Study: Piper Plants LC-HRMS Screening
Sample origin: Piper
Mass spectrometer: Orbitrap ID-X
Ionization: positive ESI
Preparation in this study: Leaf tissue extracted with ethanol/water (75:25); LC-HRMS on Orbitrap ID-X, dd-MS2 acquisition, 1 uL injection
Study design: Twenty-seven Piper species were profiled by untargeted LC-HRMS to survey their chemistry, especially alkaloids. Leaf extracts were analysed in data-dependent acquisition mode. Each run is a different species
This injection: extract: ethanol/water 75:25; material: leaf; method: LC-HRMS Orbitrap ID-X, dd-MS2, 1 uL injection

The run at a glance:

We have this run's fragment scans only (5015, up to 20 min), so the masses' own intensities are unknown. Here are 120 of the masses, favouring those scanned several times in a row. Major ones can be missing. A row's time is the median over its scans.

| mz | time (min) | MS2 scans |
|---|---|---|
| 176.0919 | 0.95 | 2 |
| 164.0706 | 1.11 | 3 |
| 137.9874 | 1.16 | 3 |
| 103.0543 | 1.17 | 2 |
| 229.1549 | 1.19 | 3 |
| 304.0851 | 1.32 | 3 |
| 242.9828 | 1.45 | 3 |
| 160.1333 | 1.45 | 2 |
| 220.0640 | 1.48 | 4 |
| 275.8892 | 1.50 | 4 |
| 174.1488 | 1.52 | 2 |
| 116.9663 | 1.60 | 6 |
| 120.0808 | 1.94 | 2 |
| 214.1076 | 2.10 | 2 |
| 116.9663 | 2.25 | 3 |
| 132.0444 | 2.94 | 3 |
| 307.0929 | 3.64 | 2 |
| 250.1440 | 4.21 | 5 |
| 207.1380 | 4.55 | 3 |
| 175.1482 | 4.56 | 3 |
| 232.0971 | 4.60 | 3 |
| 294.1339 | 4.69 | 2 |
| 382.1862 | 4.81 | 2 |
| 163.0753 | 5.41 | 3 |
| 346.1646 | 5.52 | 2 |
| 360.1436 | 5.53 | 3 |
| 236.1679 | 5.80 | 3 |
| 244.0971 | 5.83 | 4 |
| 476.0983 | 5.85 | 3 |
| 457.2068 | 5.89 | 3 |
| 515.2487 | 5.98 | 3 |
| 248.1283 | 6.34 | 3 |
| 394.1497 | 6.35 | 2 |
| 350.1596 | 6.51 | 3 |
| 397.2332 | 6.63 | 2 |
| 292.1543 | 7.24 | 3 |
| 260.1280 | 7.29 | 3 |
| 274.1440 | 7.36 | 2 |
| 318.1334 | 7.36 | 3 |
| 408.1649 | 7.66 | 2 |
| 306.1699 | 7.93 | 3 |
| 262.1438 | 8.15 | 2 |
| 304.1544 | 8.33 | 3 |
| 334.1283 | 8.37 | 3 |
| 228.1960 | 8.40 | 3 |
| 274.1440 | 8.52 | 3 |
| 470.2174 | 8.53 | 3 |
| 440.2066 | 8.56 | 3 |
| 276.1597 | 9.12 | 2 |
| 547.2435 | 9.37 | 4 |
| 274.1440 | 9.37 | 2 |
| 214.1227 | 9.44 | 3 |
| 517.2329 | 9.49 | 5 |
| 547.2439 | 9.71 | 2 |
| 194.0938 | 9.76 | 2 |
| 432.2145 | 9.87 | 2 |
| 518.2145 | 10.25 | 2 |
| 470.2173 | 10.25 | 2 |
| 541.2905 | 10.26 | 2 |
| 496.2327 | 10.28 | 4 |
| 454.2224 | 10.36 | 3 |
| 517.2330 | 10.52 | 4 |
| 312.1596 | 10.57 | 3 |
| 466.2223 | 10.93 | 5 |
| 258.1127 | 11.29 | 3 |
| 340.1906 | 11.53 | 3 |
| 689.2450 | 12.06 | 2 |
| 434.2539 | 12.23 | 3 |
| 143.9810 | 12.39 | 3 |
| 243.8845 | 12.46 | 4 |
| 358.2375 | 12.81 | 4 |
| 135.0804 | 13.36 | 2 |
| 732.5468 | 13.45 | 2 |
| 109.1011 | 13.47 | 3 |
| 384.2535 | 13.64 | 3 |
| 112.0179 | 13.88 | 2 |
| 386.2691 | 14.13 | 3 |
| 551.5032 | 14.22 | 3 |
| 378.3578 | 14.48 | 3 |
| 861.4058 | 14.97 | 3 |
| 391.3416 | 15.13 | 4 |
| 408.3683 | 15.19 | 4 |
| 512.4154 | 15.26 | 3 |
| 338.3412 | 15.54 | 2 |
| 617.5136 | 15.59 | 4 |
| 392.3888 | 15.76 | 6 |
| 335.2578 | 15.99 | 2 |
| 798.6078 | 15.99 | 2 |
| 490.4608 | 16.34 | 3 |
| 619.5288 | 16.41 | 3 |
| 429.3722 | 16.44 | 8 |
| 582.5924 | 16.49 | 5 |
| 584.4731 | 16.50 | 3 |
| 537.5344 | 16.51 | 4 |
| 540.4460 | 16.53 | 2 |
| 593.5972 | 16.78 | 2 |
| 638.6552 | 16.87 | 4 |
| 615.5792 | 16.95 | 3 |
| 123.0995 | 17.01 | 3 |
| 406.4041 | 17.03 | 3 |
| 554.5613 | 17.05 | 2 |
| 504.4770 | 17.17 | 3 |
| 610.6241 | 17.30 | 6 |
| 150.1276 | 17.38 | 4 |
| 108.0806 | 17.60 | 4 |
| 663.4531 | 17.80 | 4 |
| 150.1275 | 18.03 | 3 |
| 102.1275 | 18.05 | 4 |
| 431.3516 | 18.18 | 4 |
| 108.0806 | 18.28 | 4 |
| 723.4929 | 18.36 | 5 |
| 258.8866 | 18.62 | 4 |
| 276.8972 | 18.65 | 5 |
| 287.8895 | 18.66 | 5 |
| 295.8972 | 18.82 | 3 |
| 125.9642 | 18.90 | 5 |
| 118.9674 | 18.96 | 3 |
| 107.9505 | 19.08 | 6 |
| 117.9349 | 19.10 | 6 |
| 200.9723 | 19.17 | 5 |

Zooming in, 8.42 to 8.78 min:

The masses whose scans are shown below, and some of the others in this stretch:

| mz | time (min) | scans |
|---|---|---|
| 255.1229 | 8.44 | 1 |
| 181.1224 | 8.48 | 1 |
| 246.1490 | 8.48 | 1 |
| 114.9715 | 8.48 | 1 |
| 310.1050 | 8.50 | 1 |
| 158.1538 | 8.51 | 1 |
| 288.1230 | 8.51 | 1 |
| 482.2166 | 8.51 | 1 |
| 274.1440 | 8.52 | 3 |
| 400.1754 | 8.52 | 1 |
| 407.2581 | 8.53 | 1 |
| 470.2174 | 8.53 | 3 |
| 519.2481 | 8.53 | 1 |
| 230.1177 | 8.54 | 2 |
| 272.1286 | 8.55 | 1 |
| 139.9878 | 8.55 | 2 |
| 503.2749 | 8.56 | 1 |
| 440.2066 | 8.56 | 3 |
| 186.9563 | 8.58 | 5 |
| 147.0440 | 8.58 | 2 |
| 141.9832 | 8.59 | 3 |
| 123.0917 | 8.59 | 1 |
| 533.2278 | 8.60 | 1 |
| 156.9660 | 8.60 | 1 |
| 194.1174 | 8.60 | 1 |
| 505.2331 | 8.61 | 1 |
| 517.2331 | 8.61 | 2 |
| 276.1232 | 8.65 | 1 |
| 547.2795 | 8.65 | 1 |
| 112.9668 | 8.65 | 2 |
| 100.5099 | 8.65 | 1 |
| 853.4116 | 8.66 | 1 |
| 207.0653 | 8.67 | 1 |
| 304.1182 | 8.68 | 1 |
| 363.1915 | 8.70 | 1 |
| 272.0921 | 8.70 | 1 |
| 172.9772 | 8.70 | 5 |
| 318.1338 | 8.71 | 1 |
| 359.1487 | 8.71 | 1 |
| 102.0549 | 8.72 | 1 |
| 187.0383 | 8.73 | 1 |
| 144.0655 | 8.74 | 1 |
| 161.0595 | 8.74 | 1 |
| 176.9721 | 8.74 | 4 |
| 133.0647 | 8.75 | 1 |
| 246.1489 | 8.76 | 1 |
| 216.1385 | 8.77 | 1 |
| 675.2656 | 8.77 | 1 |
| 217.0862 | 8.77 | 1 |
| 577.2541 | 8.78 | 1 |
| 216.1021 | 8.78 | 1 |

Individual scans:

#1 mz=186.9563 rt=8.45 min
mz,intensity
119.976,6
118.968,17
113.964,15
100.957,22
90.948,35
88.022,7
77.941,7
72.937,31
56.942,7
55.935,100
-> Reads as inorganic or metal-containing ion. Confidence 0.80.

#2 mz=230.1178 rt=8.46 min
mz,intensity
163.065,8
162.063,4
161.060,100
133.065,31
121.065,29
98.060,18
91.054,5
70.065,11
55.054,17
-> Composition C14H16NO2+; not identified further. Confidence 1.00.
Annotated peaks:
  55.054: C4H7+ loss of C10H9NO2
  70.065: C4H8N+ loss of C10H8O2
  91.054: C7H7+ loss of C7H9NO2
  98.060: C5H8NO+ loss of C9H8O
  121.065: C8H9O+ loss of C6H7NO
  133.065: C9H9O+ loss of C5H7NO
  161.060: C10H9O2+ loss of C4H7N

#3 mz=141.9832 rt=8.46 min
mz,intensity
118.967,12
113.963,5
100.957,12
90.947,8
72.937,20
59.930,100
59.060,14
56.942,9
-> Reads as inorganic or metal-containing ion. Confidence 0.80.

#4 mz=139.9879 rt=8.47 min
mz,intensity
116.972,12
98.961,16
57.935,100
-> Reads as inorganic or metal-containing ion. Confidence 0.80.

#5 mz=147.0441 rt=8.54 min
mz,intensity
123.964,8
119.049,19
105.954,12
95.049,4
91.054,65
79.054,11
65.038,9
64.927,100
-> Composition C9H7O2+; not identified further. This scan alone may not settle the call.

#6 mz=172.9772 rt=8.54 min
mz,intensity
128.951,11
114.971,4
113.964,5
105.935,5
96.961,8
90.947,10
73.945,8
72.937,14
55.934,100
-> Reads as inorganic or metal-containing ion. Confidence 0.80.

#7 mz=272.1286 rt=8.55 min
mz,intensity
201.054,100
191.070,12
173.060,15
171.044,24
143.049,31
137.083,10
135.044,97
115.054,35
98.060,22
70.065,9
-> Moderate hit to Piperyline, O=C(C=CC=Cc1ccc2c(c1)OCO2)N1CCCC1; C16H17NO3 as [M+H]+. The formula is firmer than the structure. (Organoheterocyclic compounds > Benzodioxoles).
Annotated peaks:
  98.060: C5H8NO+ loss of C11H10O2
  115.054: C9H7+ loss of C7H11NO3
  135.044: C8H7O2+ loss of C8H11NO
  143.049: C10H7O+ loss of C6H11NO2
  171.044: C11H7O2+ loss of C5H11NO
  173.060: C11H9O2+ loss of C5H9NO
  201.054: C12H9O3+ loss of C4H9N

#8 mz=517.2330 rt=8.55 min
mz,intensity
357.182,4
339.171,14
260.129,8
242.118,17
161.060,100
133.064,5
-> C30H33N2O6+; most likely C30H32N2O6 as [M+H]+. No structure assigned. Confidence 0.70.
Annotated peaks:
  133.064: C9H9O+
  161.060: C10H9O2+
  242.118: C15H16NO2+

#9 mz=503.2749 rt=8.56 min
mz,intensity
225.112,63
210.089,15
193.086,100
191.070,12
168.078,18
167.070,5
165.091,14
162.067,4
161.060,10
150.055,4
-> Ion formula probably C27H39N2O7+. Another ion of the same compound would help confirm this. Confidence 0.52.
Annotated peaks:
  150.055: C8H8NO2+
  161.060: C10H9O2+
  165.091: C10H13O2+
  167.070: C9H11O3+
  168.078: C9H12O3+•
  191.070: C11H11O3+
  193.086: C11H13O3+
  210.089: C11H14O4+•
  225.112: C12H17O4+

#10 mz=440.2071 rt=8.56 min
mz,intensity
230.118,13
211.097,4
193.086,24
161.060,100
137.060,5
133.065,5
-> Composition C25H30NO6+; not identified further. Confidence 0.99.
Annotated peaks:
  133.065: C9H9O+
  137.060: C8H9O2+
  161.060: C10H9O2+
  193.086: C11H13O3+
  211.097: C11H15O4+
  230.118: C14H16NO2+

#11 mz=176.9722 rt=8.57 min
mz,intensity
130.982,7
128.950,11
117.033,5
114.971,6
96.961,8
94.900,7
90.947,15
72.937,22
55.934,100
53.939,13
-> Reads as inorganic or metal-containing ion. Confidence 0.80.

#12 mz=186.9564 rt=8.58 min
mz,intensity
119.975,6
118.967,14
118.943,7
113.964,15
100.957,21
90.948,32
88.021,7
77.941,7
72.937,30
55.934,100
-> Reads as inorganic or metal-containing ion. Confidence 0.80.

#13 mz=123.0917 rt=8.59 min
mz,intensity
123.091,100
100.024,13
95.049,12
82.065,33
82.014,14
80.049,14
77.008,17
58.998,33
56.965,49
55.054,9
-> Small ions: 82.065 C5H8N+, 80.049 C5H6N+, 55.054 C4H7+. No formula scored well. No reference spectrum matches.

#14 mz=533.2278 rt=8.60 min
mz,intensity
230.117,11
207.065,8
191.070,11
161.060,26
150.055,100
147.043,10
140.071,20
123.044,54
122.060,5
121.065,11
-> Ion formula probably C30H33N2O7+. Another ion of the same compound would help confirm this. Confidence 0.53.
Annotated peaks:
  121.065: C8H9O+
  122.060: C7H8NO+
  123.044: C7H7O2+
  140.071: C7H10NO2+
  147.043: C9H7O2+
  150.055: C8H8NO2+
  161.060: C10H9O2+
  191.070: C11H11O3+
  207.065: C11H11O4+
  230.117: C14H16NO2+

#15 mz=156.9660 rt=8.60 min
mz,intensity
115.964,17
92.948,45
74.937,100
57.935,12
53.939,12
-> Reads as inorganic or metal-containing ion. Confidence 0.80.

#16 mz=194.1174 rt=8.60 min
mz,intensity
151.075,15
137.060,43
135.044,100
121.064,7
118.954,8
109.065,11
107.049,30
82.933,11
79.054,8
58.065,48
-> Composition C11H16NO2+; not identified further. Confidence 0.99.
Candidates for C11H16NO2 [M]+, with the chance of each:
  0.08 C[N+](C)(C)CCC1=CC(=O)C(=O)C=C1 (in silico)
  0.03 2,2-dimethyl-3,4-dihydro-1H-isoquinolin-2-ium-6,7-diol, C[N+]1(C)CCc2cc(O)c(O)cc2C1
  0.89 not listed
Annotated peaks:
  58.065: C3H8N+ loss of C8H8O2
  79.054: C6H7+ loss of C5H9NO2
  107.049: C7H7O+ loss of C4H9NO
  109.065: C7H9O+ loss of C4H7NO
  121.064: C8H9O+ loss of C3H7NO
  135.044: C8H7O2+ loss of C3H9N
  137.060: C8H9O2+ loss of C3H7N
  151.075: C9H11O2+ loss of C2H5N

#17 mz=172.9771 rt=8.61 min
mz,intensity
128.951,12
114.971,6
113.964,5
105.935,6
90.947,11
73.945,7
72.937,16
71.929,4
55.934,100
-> Reads as inorganic or metal-containing ion. Confidence 0.80.

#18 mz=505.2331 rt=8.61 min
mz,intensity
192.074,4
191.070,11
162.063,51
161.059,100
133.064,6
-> Ion formula probably C29H33N2O6+. Confidence 0.57.
Candidates for C29H32N2O6 [M+H]+, with the chance of each:
  0.46 C=CCOc1cccc(C2C(=C(O)c3ccc4c(c3)CC(C)O4)C(=O)C(=O)N2CCN2CCOCC2)c1
  0.54 not listed
Annotated peaks:
  133.064: C9H9O+
  161.059: C10H9O2+
  191.070: C11H11O3+

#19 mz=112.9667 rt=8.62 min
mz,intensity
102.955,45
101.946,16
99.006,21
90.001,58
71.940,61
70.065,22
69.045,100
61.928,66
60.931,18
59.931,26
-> Reads as inorganic or metal-containing ion. Confidence 0.80.

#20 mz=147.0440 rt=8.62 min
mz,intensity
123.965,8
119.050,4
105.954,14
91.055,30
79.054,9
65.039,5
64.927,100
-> Composition C9H7O2+; not identified further. This scan alone may not settle the call. Much of the strong signal is not assigned to this ion.

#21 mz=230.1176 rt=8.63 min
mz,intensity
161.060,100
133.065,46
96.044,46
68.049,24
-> Level 3: related to the [M+H]+ ion of Piperlotine A, COc1ccc(C=CC(=O)N2CCCC2)cc1, with -H2 (-2.0157 Da). So [M+H]+ of C14H15NO2. Most simply two fewer hydrogens (one more ring or double bond), position undetermined. The link is tentative.
Annotated peaks:
  68.049: C4H6N+ loss of C10H10O2
  96.044: C5H6NO+ loss of C9H10O
  133.065: C9H9O+ loss of C5H7NO
  161.060: C10H9O2+ loss of C4H7N

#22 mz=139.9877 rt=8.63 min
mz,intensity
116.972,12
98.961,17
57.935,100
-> Reads as inorganic or metal-containing ion. Confidence 0.80.

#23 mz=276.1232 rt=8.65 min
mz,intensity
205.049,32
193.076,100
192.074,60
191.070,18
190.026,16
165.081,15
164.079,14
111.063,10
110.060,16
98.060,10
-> Ion formula probably C15H18NO4+. Much of the strong signal is not assigned to this ion.

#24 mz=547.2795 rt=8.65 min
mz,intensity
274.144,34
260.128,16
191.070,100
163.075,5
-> Ion formula probably C32H39N2O6+. Confidence 0.51.
Annotated peaks:
  163.075: C10H11O2+
  191.070: C11H11O3+
  260.128: C15H18NO3+
  274.144: C16H20NO3+

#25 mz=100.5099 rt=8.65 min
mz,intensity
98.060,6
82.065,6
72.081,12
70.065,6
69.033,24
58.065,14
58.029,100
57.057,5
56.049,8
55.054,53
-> No formula scored well. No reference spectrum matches.

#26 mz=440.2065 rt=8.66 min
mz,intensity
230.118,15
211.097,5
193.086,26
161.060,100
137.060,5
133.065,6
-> Composition C25H30NO6+; not identified further. Confidence 0.99.
Annotated peaks:
  133.065: C9H9O+
  137.060: C8H9O2+
  161.060: C10H9O2+
  193.086: C11H13O3+
  211.097: C11H15O4+
  230.118: C14H16NO2+

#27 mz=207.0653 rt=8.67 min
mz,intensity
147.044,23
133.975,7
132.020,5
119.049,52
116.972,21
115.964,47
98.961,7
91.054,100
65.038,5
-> C11H12O5, seen as [M+H-H2O]+; assigned to Sinapic acid, COc1cc(C=CC(=O)O)cc(OC)c1O. Confidence 0.90. Likely class: Cinnamic acids and derivatives.
Candidates for C11H12O5 [M+H-H2O]+, with the chance of each:
  0.90 Sinapic acid, COc1cc(C=CC(=O)O)cc(OC)c1O
  0.10 not listed
Annotated peaks:
  65.038: C5H5+ loss of C6H6O4
  91.054: C7H7+ benzyl/tropylium
  119.049: C8H7O+ loss of C3H4O3
  147.044: C9H7O2+ coumaroyl acylium

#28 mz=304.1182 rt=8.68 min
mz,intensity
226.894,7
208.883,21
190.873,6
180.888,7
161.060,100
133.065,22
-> Composition C16H18NO5+; not identified further. Confidence 0.96. Likely class: Cinnamic acids and derivatives.
Annotated peaks:
  133.065: C9H9O+ loss of C7H9NO4
  161.060: C10H9O2+ loss of C6H9NO3

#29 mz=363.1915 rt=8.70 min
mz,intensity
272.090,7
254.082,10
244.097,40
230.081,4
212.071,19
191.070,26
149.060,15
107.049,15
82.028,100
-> Ion formula probably C19H27N2O5+. Confidence 0.66.
Annotated peaks:
  82.028: C4H4NO+
  107.049: C7H7O+
  149.060: C9H9O2+
  191.070: C11H11O3+ loss of C8H16N2O2
  230.081: C13H12NO3+ loss of C6H15NO2
  244.097: C14H14NO3+ loss of C5H13NO2

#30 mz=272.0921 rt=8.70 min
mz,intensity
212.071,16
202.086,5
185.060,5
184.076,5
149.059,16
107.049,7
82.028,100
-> Composition C15H14NO4+; not identified further. Confidence 0.96.
Annotated peaks:
  82.028: C4H4NO+ loss of C11H10O3
  107.049: C7H7O+ loss of C8H7NO3
  149.059: C9H9O2+ loss of C6H5NO2
  184.076: C12H10NO+ loss of C3H4O3
  185.060: C12H9O2+ loss of C3H5NO2
  202.086: C12H12NO2+ loss of C3H2O2
  212.071: C13H10NO2+ loss of C2H4O2

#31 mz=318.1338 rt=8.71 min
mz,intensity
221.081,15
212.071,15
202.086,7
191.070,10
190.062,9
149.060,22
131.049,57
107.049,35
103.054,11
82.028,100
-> C17H20NO5+; most likely C17H19NO5 as [M+H]+. No structure assigned. Confidence 0.98.
Candidates for C17H19NO5 [M+H]+, with the chance of each:
  0.17 Piperlongumine, COc1cc(C=CC(=O)N2CCC=CC2=O)cc(OC)c1OC
  0.83 not listed
Annotated peaks:
  82.028: C4H4NO+
  103.054: C8H7+
  107.049: C7H7O+
  131.049: C9H7O+ loss of C8H13NO4
  149.060: C9H9O2+ loss of C8H11NO3
  191.070: C11H11O3+ loss of C6H9NO2
  202.086: C12H12NO2+ loss of C5H8O3
  212.071: C13H10NO2+ loss of C4H10O3
  221.081: C12H13O4+ loss of C5H7NO

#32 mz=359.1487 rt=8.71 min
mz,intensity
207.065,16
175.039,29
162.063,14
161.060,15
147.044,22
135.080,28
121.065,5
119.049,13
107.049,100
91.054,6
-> Tentatively COc1cc(C=CC(=O)OCCCc2ccc(O)cc2)cc(OC)c1O or a related isomer (C20H22O6, [M+H]+). Confidence 0.52. Likely class: Cinnamic acids and derivatives.
Candidates for C20H22O6 [M+H]+, with the chance of each:
  0.39 COc1cc(C=CC(=O)OCCCc2ccc(O)cc2)cc(OC)c1O
  0.61 not listed
Annotated peaks:
  91.054: C7H7+
  107.049: C7H7O+
  119.049: C8H7O+
  121.065: C8H9O+
  135.080: C9H11O+
  147.044: C9H7O2+
  161.060: C10H9O2+ loss of C10H14O4
  175.039: C10H7O3+ loss of C10H16O3
  207.065: C11H11O4+ loss of C9H12O2

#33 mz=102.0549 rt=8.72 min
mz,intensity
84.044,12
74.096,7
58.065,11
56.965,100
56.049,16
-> C4H8NO2+; most likely C4H7NO2 as [M+H]+. No structure assigned. Much of the strong signal is not assigned to this ion.

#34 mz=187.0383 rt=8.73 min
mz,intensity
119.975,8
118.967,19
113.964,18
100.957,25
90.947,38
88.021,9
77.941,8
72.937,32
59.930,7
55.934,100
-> Reads as inorganic or metal-containing ion. Confidence 0.80.

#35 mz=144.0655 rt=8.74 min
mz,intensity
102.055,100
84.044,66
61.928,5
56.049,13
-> Composition C6H10NO3+; not identified further. Confidence 1.00.
Annotated peaks:
  56.049: C3H6N+ loss of C3H4O3
  84.044: C4H6NO+ loss of C2H4O2
  102.055: C4H8NO2+ loss of C2H2O

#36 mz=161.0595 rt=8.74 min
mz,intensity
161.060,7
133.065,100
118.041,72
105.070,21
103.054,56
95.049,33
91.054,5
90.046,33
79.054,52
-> Composition C10H9O2+; not identified further. Confidence 0.99.
Annotated peaks:
  79.054: C6H7+ loss of C4H2O2
  90.046: C7H6+•
  91.054: C7H7+ loss of C3H2O2
  95.049: C6H7O+ loss of C4H2O
  103.054: C8H7+ loss of C2H2O2
  105.070: C8H9+ loss of C2O2
  118.041: C8H6O+•
  133.065: C9H9O+ loss of CO
  161.060: C10H9O2+ precursor

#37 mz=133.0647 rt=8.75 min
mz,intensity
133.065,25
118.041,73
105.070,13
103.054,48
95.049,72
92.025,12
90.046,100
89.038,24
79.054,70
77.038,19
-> Composition C9H9O+; not identified further. Confidence 1.00. Likely class: Phenol ethers. Possibly formed in the source.
Annotated peaks:
  77.038: C6H5+ loss of C3H4O
  79.054: C6H7+ loss of C3H2O
  89.038: C7H5+ loss of C2H4O
  90.046: C7H6+•
  92.025: C6H4O+•
  95.049: C6H7O+ loss of C3H2
  103.054: C8H7+ loss of CH2O
  105.070: C8H9+ loss of CO
  118.041: C8H6O+•
  133.065: C9H9O+ precursor

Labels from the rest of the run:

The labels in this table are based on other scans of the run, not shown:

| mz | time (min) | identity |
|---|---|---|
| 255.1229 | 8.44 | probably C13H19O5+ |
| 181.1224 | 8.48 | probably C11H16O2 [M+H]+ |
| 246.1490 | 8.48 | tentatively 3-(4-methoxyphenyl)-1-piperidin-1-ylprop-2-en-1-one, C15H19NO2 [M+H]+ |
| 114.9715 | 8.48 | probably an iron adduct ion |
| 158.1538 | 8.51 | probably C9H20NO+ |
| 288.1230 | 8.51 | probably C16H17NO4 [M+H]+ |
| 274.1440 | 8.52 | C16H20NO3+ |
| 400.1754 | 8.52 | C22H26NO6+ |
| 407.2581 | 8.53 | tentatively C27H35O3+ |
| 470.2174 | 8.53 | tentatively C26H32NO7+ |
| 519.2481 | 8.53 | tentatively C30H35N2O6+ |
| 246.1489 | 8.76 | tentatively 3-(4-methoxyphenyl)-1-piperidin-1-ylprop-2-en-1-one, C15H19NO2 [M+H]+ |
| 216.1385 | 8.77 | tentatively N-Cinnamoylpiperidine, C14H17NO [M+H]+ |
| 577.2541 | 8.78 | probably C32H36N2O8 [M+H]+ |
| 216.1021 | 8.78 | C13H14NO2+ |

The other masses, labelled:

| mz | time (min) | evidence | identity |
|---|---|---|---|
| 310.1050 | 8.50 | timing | probably [M+Na]+ of the molecule that gives 288.1230 (C16H17NO4) |
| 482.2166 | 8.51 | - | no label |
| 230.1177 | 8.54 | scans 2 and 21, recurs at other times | probably C14H15NO2 [M+H]+ (perhaps background, or a peak's tail) |
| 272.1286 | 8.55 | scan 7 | tentatively Piperyline or an isomer, C16H17NO3 [M+H]+ |
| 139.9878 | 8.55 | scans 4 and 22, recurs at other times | probably an inorganic or metal-containing ion (perhaps background, or a peak's tail) |
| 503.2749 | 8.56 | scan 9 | tentatively C27H39N2O7+ |
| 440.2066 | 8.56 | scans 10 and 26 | C25H30NO6+ |
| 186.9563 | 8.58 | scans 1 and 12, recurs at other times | probably an inorganic or metal-containing ion (perhaps background, or a peak's tail) |
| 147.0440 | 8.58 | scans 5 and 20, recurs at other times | probably C9H7O2+ (perhaps background, or a peak's tail) |
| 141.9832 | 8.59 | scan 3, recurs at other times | probably an inorganic or metal-containing ion (perhaps background, or a peak's tail) |
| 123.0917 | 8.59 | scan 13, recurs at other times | no label (perhaps background, or a peak's tail) |
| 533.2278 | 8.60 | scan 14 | tentatively C30H33N2O7+ |
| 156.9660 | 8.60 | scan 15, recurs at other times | probably an inorganic or metal-containing ion (perhaps background, or a peak's tail) |
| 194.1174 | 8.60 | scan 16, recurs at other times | C11H16NO2+ (perhaps background, or a peak's tail) |
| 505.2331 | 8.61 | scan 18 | tentatively C29H33N2O6+ |
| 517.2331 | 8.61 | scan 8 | probably C30H32N2O6 [M+H]+ |
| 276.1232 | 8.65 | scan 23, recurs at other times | tentatively C15H18NO4+ (the spectrum may be mixed) (perhaps background, or a peak's tail) |
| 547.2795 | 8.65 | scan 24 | tentatively C32H39N2O6+ |
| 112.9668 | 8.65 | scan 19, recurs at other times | probably an inorganic or metal-containing ion (perhaps background, or a peak's tail) |
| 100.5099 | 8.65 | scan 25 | no label |
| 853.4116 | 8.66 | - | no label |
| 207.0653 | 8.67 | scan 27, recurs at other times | Sinapic acid, C11H12O5 [M+H-H2O]+ (perhaps background, or a peak's tail) |
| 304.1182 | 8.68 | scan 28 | C16H18NO5+ |
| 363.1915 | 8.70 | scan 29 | tentatively C19H27N2O5+ |
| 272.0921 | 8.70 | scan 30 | C15H14NO4+ |
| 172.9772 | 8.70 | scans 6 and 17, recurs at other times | probably an inorganic or metal-containing ion (perhaps background, or a peak's tail) |
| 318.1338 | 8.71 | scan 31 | probably C17H19NO5 [M+H]+ |
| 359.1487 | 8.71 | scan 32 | tentatively COc1cc(C=CC(=O)OCCCc2ccc(O)cc2)cc(OC)c1O or an isomer, C20H22O6 [M+H]+ |
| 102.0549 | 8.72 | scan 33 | probably C4H7NO2 [M+H]+ (the spectrum may be mixed) |
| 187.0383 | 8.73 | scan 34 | probably an inorganic or metal-containing ion |
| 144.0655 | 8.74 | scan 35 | C6H10NO3+ |
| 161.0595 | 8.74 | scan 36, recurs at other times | C10H9O2+ (perhaps background, or a peak's tail) |
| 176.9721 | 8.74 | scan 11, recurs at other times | probably an inorganic or metal-containing ion (perhaps background, or a peak's tail) |
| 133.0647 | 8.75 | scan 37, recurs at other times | C9H9O+ (perhaps background, or a peak's tail) |
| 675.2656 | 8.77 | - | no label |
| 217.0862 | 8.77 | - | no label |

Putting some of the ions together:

- At 8.51 min, 2 masses probably come from one molecule, C16H17NO4: 288.1230 [M+H]+ and 310.1050 [M+Na]+.